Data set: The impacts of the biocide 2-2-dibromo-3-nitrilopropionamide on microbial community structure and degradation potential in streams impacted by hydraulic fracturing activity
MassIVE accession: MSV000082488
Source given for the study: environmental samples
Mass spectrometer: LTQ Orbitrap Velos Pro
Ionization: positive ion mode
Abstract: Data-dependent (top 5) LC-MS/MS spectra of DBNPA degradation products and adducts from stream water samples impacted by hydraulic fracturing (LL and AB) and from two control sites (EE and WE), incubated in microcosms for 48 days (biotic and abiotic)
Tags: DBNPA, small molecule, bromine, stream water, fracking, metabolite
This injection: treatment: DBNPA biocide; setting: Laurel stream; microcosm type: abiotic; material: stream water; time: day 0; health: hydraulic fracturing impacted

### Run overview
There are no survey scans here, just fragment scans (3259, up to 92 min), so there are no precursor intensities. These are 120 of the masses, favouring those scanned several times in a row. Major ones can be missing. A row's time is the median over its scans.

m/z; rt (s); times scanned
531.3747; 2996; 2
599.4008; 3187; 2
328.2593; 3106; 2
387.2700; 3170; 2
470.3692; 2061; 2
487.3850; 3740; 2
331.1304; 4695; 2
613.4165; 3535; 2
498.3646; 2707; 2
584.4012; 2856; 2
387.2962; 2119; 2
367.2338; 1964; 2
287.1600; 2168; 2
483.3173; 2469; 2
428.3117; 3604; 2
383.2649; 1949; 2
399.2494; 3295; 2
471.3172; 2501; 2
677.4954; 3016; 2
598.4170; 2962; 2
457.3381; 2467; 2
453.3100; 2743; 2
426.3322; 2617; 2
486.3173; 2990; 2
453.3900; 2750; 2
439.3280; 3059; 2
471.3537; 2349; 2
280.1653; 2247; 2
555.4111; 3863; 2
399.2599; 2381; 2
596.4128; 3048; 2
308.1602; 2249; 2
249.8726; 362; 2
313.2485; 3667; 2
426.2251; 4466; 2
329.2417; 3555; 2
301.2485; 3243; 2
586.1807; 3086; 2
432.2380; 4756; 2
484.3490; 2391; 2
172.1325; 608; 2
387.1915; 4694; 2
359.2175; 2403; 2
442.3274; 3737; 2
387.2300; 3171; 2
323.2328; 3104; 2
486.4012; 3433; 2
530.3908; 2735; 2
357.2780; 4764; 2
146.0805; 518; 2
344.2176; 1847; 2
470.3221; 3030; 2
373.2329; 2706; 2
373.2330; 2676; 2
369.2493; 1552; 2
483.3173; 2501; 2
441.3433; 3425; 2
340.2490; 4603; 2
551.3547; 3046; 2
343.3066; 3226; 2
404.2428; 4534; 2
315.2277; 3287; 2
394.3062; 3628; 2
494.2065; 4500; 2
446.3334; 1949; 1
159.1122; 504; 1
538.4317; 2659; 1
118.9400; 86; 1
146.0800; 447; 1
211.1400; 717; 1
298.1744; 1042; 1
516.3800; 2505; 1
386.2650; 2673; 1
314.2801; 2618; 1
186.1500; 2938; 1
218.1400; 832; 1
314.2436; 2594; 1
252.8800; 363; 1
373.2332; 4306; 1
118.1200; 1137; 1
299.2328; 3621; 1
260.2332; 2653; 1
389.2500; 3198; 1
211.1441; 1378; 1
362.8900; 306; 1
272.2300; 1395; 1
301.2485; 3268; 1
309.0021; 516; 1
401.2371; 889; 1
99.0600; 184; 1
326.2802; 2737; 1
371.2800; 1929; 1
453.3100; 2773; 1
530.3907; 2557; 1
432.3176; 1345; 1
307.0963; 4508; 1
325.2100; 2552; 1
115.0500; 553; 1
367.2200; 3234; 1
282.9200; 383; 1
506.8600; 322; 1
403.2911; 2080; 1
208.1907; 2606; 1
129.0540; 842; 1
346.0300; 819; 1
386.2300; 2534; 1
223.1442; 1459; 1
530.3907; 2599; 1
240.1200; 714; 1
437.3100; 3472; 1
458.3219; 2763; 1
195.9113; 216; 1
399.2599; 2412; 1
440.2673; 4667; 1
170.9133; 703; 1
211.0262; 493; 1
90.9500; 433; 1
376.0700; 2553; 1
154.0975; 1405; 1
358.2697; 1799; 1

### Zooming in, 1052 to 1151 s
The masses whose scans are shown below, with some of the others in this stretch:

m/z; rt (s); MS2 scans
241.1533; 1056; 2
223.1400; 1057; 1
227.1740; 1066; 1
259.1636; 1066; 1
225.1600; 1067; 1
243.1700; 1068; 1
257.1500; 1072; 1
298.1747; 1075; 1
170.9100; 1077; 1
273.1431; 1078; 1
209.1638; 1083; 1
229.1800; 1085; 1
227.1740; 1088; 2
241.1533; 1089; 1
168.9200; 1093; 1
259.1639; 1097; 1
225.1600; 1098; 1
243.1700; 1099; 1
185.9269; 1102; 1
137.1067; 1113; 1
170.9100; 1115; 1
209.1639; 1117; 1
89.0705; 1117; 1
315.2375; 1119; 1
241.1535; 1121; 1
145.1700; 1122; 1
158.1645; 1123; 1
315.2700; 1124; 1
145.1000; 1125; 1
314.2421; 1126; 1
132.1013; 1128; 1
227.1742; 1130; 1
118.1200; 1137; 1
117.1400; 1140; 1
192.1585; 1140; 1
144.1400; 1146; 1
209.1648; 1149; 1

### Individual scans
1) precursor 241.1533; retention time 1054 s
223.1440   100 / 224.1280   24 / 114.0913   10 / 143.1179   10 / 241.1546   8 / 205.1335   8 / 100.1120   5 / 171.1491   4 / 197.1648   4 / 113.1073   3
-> Likely formula C12H20N2O3 ([M+H]+, ion C12H21N2O3+).
Fragment ions:
241.1546 precursor
224.1280 C12H18NO3+ (NH3 lost)
223.1440 C12H19N2O2+ (H2O lost)
205.1335 C12H17N2O+ (2 H2O lost)
143.1179 C7H15N2O+ (C5H6O2 lost)
114.0913 C6H12NO+
100.1120 C6H14N+

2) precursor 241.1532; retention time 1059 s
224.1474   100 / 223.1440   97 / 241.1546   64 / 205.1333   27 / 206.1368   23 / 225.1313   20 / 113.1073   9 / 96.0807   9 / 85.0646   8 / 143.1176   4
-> Ion formula probably C12H21N2O3+. This scan alone may not settle the call.

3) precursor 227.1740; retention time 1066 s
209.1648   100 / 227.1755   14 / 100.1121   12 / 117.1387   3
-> Likely formula C12H22N2O2 ([M+H]+, ion C12H23N2O2+).
Ranked candidates for C12H22N2O2 [M+H]+:
0.12 1,8-diazacyclotetradecane-2,7-dione, O=C1CCCCC(=O)NCCCCCCN1
0.88 not listed
Fragment ions:
227.1755 precursor
209.1648 C12H21N2O+ (H2O lost)
100.1121 C6H14N+

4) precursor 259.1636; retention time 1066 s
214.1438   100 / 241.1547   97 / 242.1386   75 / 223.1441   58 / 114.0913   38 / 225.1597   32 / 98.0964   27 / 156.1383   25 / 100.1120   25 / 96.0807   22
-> Likely formula C12H22N2O4 ([M+H]+, ion C12H23N2O4+).
Fragment ions:
242.1386 C12H20NO4+ (NH3 lost)
241.1547 C12H21N2O3+ (H2O lost)
223.1441 C12H19N2O2+ (2 H2O lost)
214.1438 C11H20NO3+ (CH3NO lost)
156.1383 C9H18NO+
114.0913 C6H12NO+
100.1120 C6H14N+
98.0964 C6H12N+
96.0807 C6H10N+

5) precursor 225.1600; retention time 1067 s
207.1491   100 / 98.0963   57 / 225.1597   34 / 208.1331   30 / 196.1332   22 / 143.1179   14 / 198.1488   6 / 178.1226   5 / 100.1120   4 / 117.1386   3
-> The ion is C12H21N2O2+.
Fragment ions:
225.1597 precursor
208.1331 C12H18NO2+ (NH3 lost)
207.1491 C12H19N2O+ (H2O lost)
198.1488 C11H20NO2+ (HCN lost)
196.1332 C11H18NO2+ (CH3N lost)
178.1226 C11H16NO+ (CH5NO lost)
143.1179 C7H15N2O+ (C5H6O lost)
100.1120 C6H14N+
98.0963 C6H12N+

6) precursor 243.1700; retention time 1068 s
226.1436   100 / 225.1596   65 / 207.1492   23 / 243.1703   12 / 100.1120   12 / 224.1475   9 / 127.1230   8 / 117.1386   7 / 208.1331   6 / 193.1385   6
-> Likely formula C12H22N2O3 ([M+H]+, ion C12H23N2O3+).
Ranked candidates for C12H22N2O3 [M+H]+:
0.14 NCCCCCCNC(=O)CC=CCC(=O)O (in silico)
0.86 not listed
Fragment ions:
243.1703 precursor
226.1436 C12H20NO3+ (NH3 lost)
225.1596 C12H21N2O2+ (H2O lost)
208.1331 C12H18NO2+ (H2O + NH3 lost)
207.1492 C12H19N2O+ (2 H2O lost)
127.1230 C7H15N2+
117.1386 C6H17N2+
100.1120 C6H14N+

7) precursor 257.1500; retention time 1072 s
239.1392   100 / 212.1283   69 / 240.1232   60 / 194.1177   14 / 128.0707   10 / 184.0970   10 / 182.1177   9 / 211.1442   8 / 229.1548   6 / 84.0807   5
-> Ion formula probably C12H21N2O4+.
Fragment ions:
240.1232 C12H18NO4+ (NH3 lost)
239.1392 C12H19N2O3+ (H2O lost)
229.1548 C11H21N2O3+ (CO lost)
212.1283 C11H18NO3+ (CH3NO lost)
211.1442 C11H19N2O2+ (CH2O2 lost)
194.1177 C11H16NO2+ (CH5NO2 lost)
184.0970 C9H14NO3+ (C3H7NO lost)
182.1177 C10H16NO2+ (C2H5NO2 lost)
128.0707 C6H10NO2+
84.0807 C5H10N+

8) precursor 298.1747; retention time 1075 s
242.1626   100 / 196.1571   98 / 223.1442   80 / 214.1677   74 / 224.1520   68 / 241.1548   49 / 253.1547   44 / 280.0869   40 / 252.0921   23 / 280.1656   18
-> Precursor loses H2O to 280.1656, CH3NO to 253.1547, C2H5NO2 to 223.1442. Ranked ion formulas (unconfirmed): C14H24N3O4+ 0.86. The first would be C14H23N3O4 as [M+H]+. Assuming C14H24N3O4+: assigned product ions: 280.1656 C14H22N3O3+, 253.1547 C13H21N2O3+, 241.1548 C12H21N2O3+, 223.1442 C12H19N2O2+. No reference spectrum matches.

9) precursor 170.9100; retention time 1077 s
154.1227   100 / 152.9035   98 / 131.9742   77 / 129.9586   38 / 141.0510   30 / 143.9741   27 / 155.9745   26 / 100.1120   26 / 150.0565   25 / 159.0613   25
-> Likely inorganic or metal-containing ion. This scan alone may not settle the call.

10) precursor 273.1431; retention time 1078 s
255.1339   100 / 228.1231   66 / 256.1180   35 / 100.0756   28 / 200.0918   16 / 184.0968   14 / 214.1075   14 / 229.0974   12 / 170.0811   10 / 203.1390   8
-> Ion formula probably C12H21N2O5+.
Fragment ions:
256.1180 C12H18NO5+ (NH3 lost)
255.1339 C12H19N2O4+ (H2O lost)
228.1231 C11H18NO4+ (CH3NO lost)
214.1075 C10H16NO4+ (C2H5NO lost)
203.1390 C9H19N2O3+ (C3H2O2 lost)
200.0918 C9H14NO4+ (C3H7NO lost)
184.0968 C9H14NO3+ (C3H7NO2 lost)
170.0811 C8H12NO3+
100.0756 C5H10NO+

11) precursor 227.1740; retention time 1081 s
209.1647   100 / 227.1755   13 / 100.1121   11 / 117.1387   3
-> Likely formula C12H22N2O2 ([M+H]+, ion C12H23N2O2+).
Ranked candidates for C12H22N2O2 [M+H]+:
0.23 1,8-diazacyclotetradecane-2,7-dione, O=C1CCCCC(=O)NCCCCCCN1
0.77 not listed
Fragment ions:
227.1755 precursor
209.1647 C12H21N2O+ (H2O lost)
100.1121 C6H14N+

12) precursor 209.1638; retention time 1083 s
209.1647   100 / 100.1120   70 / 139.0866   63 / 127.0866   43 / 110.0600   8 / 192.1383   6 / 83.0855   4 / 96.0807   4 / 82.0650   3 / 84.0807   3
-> The ion is C12H21N2O+.
Fragment ions:
209.1647 precursor
192.1383 C12H18NO+ (NH3 lost)
139.0866 C7H11N2O+ (C5H10 lost)
127.0866 C6H11N2O+ (C6H10 lost)
110.0600 C6H8NO+ (C6H13N lost)
100.1120 C6H14N+
96.0807 C6H10N+
84.0807 C5H10N+
83.0855 C6H11+
82.0650 C5H8N+

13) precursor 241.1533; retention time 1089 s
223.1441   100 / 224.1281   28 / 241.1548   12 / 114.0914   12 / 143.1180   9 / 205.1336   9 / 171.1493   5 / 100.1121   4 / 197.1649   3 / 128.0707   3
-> Likely formula C12H20N2O3 ([M+H]+, ion C12H21N2O3+).
Fragment ions:
241.1548 precursor
224.1281 C12H18NO3+ (NH3 lost)
223.1441 C12H19N2O2+ (H2O lost)
205.1336 C12H17N2O+ (2 H2O lost)
171.1493 C9H19N2O+ (C3H2O2 lost)
143.1180 C7H15N2O+ (C5H6O2 lost)
114.0914 C6H12NO+
100.1121 C6H14N+

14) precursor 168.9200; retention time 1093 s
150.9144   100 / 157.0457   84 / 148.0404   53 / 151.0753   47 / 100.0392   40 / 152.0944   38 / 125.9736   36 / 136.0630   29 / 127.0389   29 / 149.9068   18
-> Formula: undetermined. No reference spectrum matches.

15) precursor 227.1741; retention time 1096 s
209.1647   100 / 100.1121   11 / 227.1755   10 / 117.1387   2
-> Likely formula C12H22N2O2 ([M+H]+, ion C12H23N2O2+).
Ranked candidates for C12H22N2O2 [M+H]+:
0.12 1,8-diazacyclotetradecane-2,7-dione, O=C1CCCCC(=O)NCCCCCCN1
0.88 not listed
Fragment ions:
227.1755 precursor
209.1647 C12H21N2O+ (H2O lost)
100.1121 C6H14N+

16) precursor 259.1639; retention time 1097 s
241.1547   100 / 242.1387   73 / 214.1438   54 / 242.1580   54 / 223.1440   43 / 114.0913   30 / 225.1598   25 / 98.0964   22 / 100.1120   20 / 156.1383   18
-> Likely formula C12H22N2O4 ([M+H]+, ion C12H23N2O4+).
Fragment ions:
242.1387 C12H20NO4+ (NH3 lost)
241.1547 C12H21N2O3+ (H2O lost)
223.1440 C12H19N2O2+ (2 H2O lost)
214.1438 C11H20NO3+ (CH3NO lost)
156.1383 C9H18NO+
114.0913 C6H12NO+
100.1120 C6H14N+
98.0964 C6H12N+

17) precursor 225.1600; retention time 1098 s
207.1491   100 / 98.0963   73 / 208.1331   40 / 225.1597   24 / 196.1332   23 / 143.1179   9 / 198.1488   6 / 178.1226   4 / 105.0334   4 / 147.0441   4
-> The ion is C12H21N2O2+.
Fragment ions:
225.1597 precursor
208.1331 C12H18NO2+ (NH3 lost)
207.1491 C12H19N2O+ (H2O lost)
198.1488 C11H20NO2+ (HCN lost)
196.1332 C11H18NO2+ (CH3N lost)
178.1226 C11H16NO+ (CH5NO lost)
143.1179 C7H15N2O+ (C5H6O lost)
105.0334 C7H5O+
98.0963 C6H12N+

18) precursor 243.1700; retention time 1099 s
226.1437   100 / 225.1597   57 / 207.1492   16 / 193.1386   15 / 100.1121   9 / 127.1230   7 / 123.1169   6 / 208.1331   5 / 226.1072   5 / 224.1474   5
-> Likely formula C12H22N2O3 ([M+H]+, ion C12H23N2O3+).
Ranked candidates for C12H22N2O3 [M+H]+:
0.14 NCCCCCCNC(=O)CC=CCC(=O)O (in silico)
0.86 not listed
Fragment ions:
226.1437 C12H20NO3+ (NH3 lost)
225.1597 C12H21N2O2+ (H2O lost)
208.1331 C12H18NO2+ (H2O + NH3 lost)
207.1492 C12H19N2O+ (2 H2O lost)
127.1230 C7H15N2+
123.1169 C9H15+
100.1121 C6H14N+

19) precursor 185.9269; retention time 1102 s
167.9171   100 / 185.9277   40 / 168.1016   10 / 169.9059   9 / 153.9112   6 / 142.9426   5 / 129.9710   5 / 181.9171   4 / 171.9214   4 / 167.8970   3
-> Likely inorganic or metal-containing ion.

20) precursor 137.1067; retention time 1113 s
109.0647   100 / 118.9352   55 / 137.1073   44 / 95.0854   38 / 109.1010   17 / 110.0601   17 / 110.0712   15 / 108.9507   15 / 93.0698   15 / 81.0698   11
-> Ion formula probably C8H13N2+. Some main peaks are unassigned, so the spectrum may be mixed.

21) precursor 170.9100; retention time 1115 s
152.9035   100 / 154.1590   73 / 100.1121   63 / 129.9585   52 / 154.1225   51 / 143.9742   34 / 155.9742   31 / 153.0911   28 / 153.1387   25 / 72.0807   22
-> Formula: undetermined. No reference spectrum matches.

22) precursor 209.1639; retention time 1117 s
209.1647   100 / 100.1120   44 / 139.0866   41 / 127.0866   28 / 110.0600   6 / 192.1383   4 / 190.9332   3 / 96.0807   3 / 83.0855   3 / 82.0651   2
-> Likely formula C12H20N2O ([M+H]+, ion C12H21N2O+).
Fragment ions:
209.1647 precursor
192.1383 C12H18NO+ (NH3 lost)
139.0866 C7H11N2O+ (C5H10 lost)
127.0866 C6H11N2O+ (C6H10 lost)
110.0600 C6H8NO+ (C6H13N lost)
100.1120 C6H14N+
96.0807 C6H10N+
83.0855 C6H11+
82.0651 C5H8N+

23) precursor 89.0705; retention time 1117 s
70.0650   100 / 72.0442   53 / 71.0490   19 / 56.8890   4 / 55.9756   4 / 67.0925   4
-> Precursor loses NH3 to 72.0442. By mass alone: 72.0442 C3H6NO+. Formula: undetermined. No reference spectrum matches.

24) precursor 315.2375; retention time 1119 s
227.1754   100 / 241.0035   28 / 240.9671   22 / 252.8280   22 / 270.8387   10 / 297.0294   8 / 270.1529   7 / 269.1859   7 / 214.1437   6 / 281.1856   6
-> Ranked ion formulas (unconfirmed): C15H31N4O3+ 0.09. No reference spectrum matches.

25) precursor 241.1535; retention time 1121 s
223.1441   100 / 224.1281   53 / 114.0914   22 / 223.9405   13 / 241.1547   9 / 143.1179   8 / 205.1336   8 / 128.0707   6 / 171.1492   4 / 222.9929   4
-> Likely formula C12H20N2O3 ([M+H]+, ion C12H21N2O3+).
Fragment ions:
241.1547 precursor
224.1281 C12H18NO3+ (NH3 lost)
223.1441 C12H19N2O2+ (H2O lost)
205.1336 C12H17N2O+ (2 H2O lost)
171.1492 C9H19N2O+ (C3H2O2 lost)
143.1179 C7H15N2O+ (C5H6O2 lost)
128.0707 C6H10NO2+
114.0914 C6H12NO+

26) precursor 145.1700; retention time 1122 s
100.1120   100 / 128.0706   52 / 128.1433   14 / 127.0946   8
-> Likely formula C8H20N2 ([M+H]+, ion C8H21N2+).
Fragment ions:
128.1433 C8H18N+ (NH3 lost)
100.1120 C6H14N+ (C2H7N lost)

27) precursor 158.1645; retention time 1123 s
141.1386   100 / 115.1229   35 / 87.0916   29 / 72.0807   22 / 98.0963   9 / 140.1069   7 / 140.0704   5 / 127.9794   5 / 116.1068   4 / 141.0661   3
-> Likely formula C8H19N3 ([M+H]+, ion C8H20N3+).
Ranked candidates for C8H19N3 [M+H]+:
0.09 1,4,7-Triazacycloundecane, C1CCNCCNCCNC1
0.05 N=CCCCNCCCCN (in silico)
0.86 not listed
Fragment ions:
141.1386 C8H17N2+ (NH3 lost)
115.1229 C6H15N2+ (C2H5N lost)
98.0963 C6H12N+ (C2H8N2 lost)
87.0916 C4H11N2+ (C4H9N lost)
72.0807 C4H10N+ (C4H10N2 lost)

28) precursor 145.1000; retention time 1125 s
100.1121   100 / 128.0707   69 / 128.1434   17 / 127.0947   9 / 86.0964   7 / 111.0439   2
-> Formula: undetermined. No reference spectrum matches.

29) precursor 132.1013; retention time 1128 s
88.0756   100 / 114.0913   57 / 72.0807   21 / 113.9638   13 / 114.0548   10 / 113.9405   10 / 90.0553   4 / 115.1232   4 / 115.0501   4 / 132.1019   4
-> Likely formula C6H13NO2 ([M+H]+, ion C6H14NO2+).
Fragment ions:
132.1019 precursor
114.0913 C6H12NO+ (H2O lost)
90.0553 C3H8NO2+ (C3H6 lost)
88.0756 C4H10NO+ (C2H4O lost)
72.0807 C4H10N+ (C2H4O2 lost)

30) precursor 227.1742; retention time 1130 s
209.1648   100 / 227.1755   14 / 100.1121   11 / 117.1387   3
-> Likely formula C12H22N2O2 ([M+H]+, ion C12H23N2O2+).
Ranked candidates for C12H22N2O2 [M+H]+:
0.23 1,8-diazacyclotetradecane-2,7-dione, O=C1CCCCC(=O)NCCCCCCN1
0.77 not listed
Fragment ions:
227.1755 precursor
209.1648 C12H21N2O+ (H2O lost)
100.1121 C6H14N+

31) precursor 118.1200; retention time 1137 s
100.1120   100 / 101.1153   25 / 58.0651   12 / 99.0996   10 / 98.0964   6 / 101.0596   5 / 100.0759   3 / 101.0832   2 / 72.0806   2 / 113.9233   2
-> By mass alone: 58.0651 C3H8N+. Formula: undetermined. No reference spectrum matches.

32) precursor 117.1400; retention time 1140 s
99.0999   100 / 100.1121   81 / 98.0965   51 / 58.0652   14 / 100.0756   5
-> Likely formula C6H16N2 ([M+H]+, ion C6H17N2+). Some main peaks are unassigned, so the spectrum may be mixed.

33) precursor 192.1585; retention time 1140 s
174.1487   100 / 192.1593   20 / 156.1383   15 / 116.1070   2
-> Tentatively Triisopropanolamine, CC(O)CN(CC(C)O)CC(C)O or a related isomer (C9H21NO3, [M+H]+).
Ranked candidates for C9H21NO3 [M+H]+:
0.26 Triisopropanolamine, CC(O)CN(CC(C)O)CC(C)O
0.74 not listed
Fragment ions:
192.1593 precursor
174.1487 C9H20NO2+ (H2O lost)
156.1383 C9H18NO+ (2 H2O lost)

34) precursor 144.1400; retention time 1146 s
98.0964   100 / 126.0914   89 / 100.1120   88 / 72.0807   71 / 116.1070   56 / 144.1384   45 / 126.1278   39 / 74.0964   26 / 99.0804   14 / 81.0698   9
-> Likely formula C8H17NO ([M+H]+, ion C8H18NO+).
Fragment ions:
144.1384 precursor
126.1278 C8H16N+ (H2O lost)
116.1070 C6H14NO+ (C2H4 lost)
100.1120 C6H14N+ (C2H4O lost)
99.0804 C6H11O+ (C2H7N lost)
98.0964 C6H12N+ (C2H6O lost)
81.0698 C6H9+
74.0964 C4H12N+ (C4H6O lost)
72.0807 C4H10N+ (C4H8O lost)

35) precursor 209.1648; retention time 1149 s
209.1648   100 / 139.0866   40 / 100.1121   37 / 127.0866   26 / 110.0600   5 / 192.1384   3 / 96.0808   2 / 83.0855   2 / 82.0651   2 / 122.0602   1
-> The ion is C12H21N2O+.
Fragment ions:
209.1648 precursor
192.1384 C12H18NO+ (NH3 lost)
139.0866 C7H11N2O+ (C5H10 lost)
127.0866 C6H11N2O+ (C6H10 lost)
110.0600 C6H8NO+ (C6H13N lost)
100.1121 C6H14N+
96.0808 C6H10N+
83.0855 C6H11+

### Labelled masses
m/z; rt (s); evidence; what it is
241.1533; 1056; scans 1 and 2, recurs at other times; probably C12H20N2O3 [M+H]+ (perhaps background, or a peak's tail)
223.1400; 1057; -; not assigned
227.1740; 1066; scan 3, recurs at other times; probably C12H22N2O2 [M+H]+ (perhaps background, or a peak's tail)
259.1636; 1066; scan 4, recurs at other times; probably C12H22N2O4 [M+H]+ (perhaps background, or a peak's tail)
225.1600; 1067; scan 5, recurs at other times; C12H21N2O2+ (perhaps background, or a peak's tail)
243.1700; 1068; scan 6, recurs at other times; probably C12H22N2O3 [M+H]+ (perhaps background, or a peak's tail)
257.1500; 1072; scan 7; tentatively C12H21N2O4+
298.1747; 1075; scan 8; not assigned
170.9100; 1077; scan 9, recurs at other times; probably an inorganic or metal-containing ion (perhaps background, or a peak's tail)
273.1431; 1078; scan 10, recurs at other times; tentatively C12H21N2O5+ (perhaps background, or a peak's tail)
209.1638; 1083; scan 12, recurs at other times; C12H21N2O+ (perhaps background, or a peak's tail)
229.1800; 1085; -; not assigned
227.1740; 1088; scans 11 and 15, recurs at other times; probably C12H22N2O2 [M+H]+ (perhaps background, or a peak's tail)
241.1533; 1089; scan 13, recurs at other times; probably C12H20N2O3 [M+H]+ (perhaps background, or a peak's tail)
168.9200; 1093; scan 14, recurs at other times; not assigned (perhaps background, or a peak's tail)
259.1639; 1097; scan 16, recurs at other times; probably C12H22N2O4 [M+H]+ (perhaps background, or a peak's tail)
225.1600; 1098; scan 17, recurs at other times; C12H21N2O2+ (perhaps background, or a peak's tail)
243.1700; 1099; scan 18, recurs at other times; probably C12H22N2O3 [M+H]+ (perhaps background, or a peak's tail)
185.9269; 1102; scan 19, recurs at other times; probably an inorganic or metal-containing ion (perhaps background, or a peak's tail)
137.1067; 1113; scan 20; tentatively C8H13N2+ (the spectrum may be mixed)
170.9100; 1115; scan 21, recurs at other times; not assigned (perhaps background, or a peak's tail)
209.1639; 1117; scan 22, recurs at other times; probably C12H20N2O [M+H]+ (perhaps background, or a peak's tail)
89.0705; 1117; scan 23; not assigned
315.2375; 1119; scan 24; not assigned
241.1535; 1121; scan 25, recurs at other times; probably C12H20N2O3 [M+H]+ (perhaps background, or a peak's tail)
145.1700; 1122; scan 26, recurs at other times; probably C8H20N2 [M+H]+ (perhaps background, or a peak's tail)
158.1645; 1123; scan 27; probably C8H19N3 [M+H]+
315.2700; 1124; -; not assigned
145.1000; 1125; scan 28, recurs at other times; not assigned (perhaps background, or a peak's tail)
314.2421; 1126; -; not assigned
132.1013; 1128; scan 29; probably C6H13NO2 [M+H]+
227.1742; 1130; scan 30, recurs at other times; probably C12H22N2O2 [M+H]+ (perhaps background, or a peak's tail)
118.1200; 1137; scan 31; not assigned
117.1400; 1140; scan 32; probably C6H16N2 [M+H]+ (the spectrum may be mixed)
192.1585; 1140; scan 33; tentatively Triisopropanolamine or an isomer, C9H21NO3 [M+H]+, usually a lab contaminant
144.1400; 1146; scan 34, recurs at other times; probably C8H17NO [M+H]+ (perhaps background, or a peak's tail)
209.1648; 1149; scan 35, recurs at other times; C12H21N2O+ (perhaps background, or a peak's tail)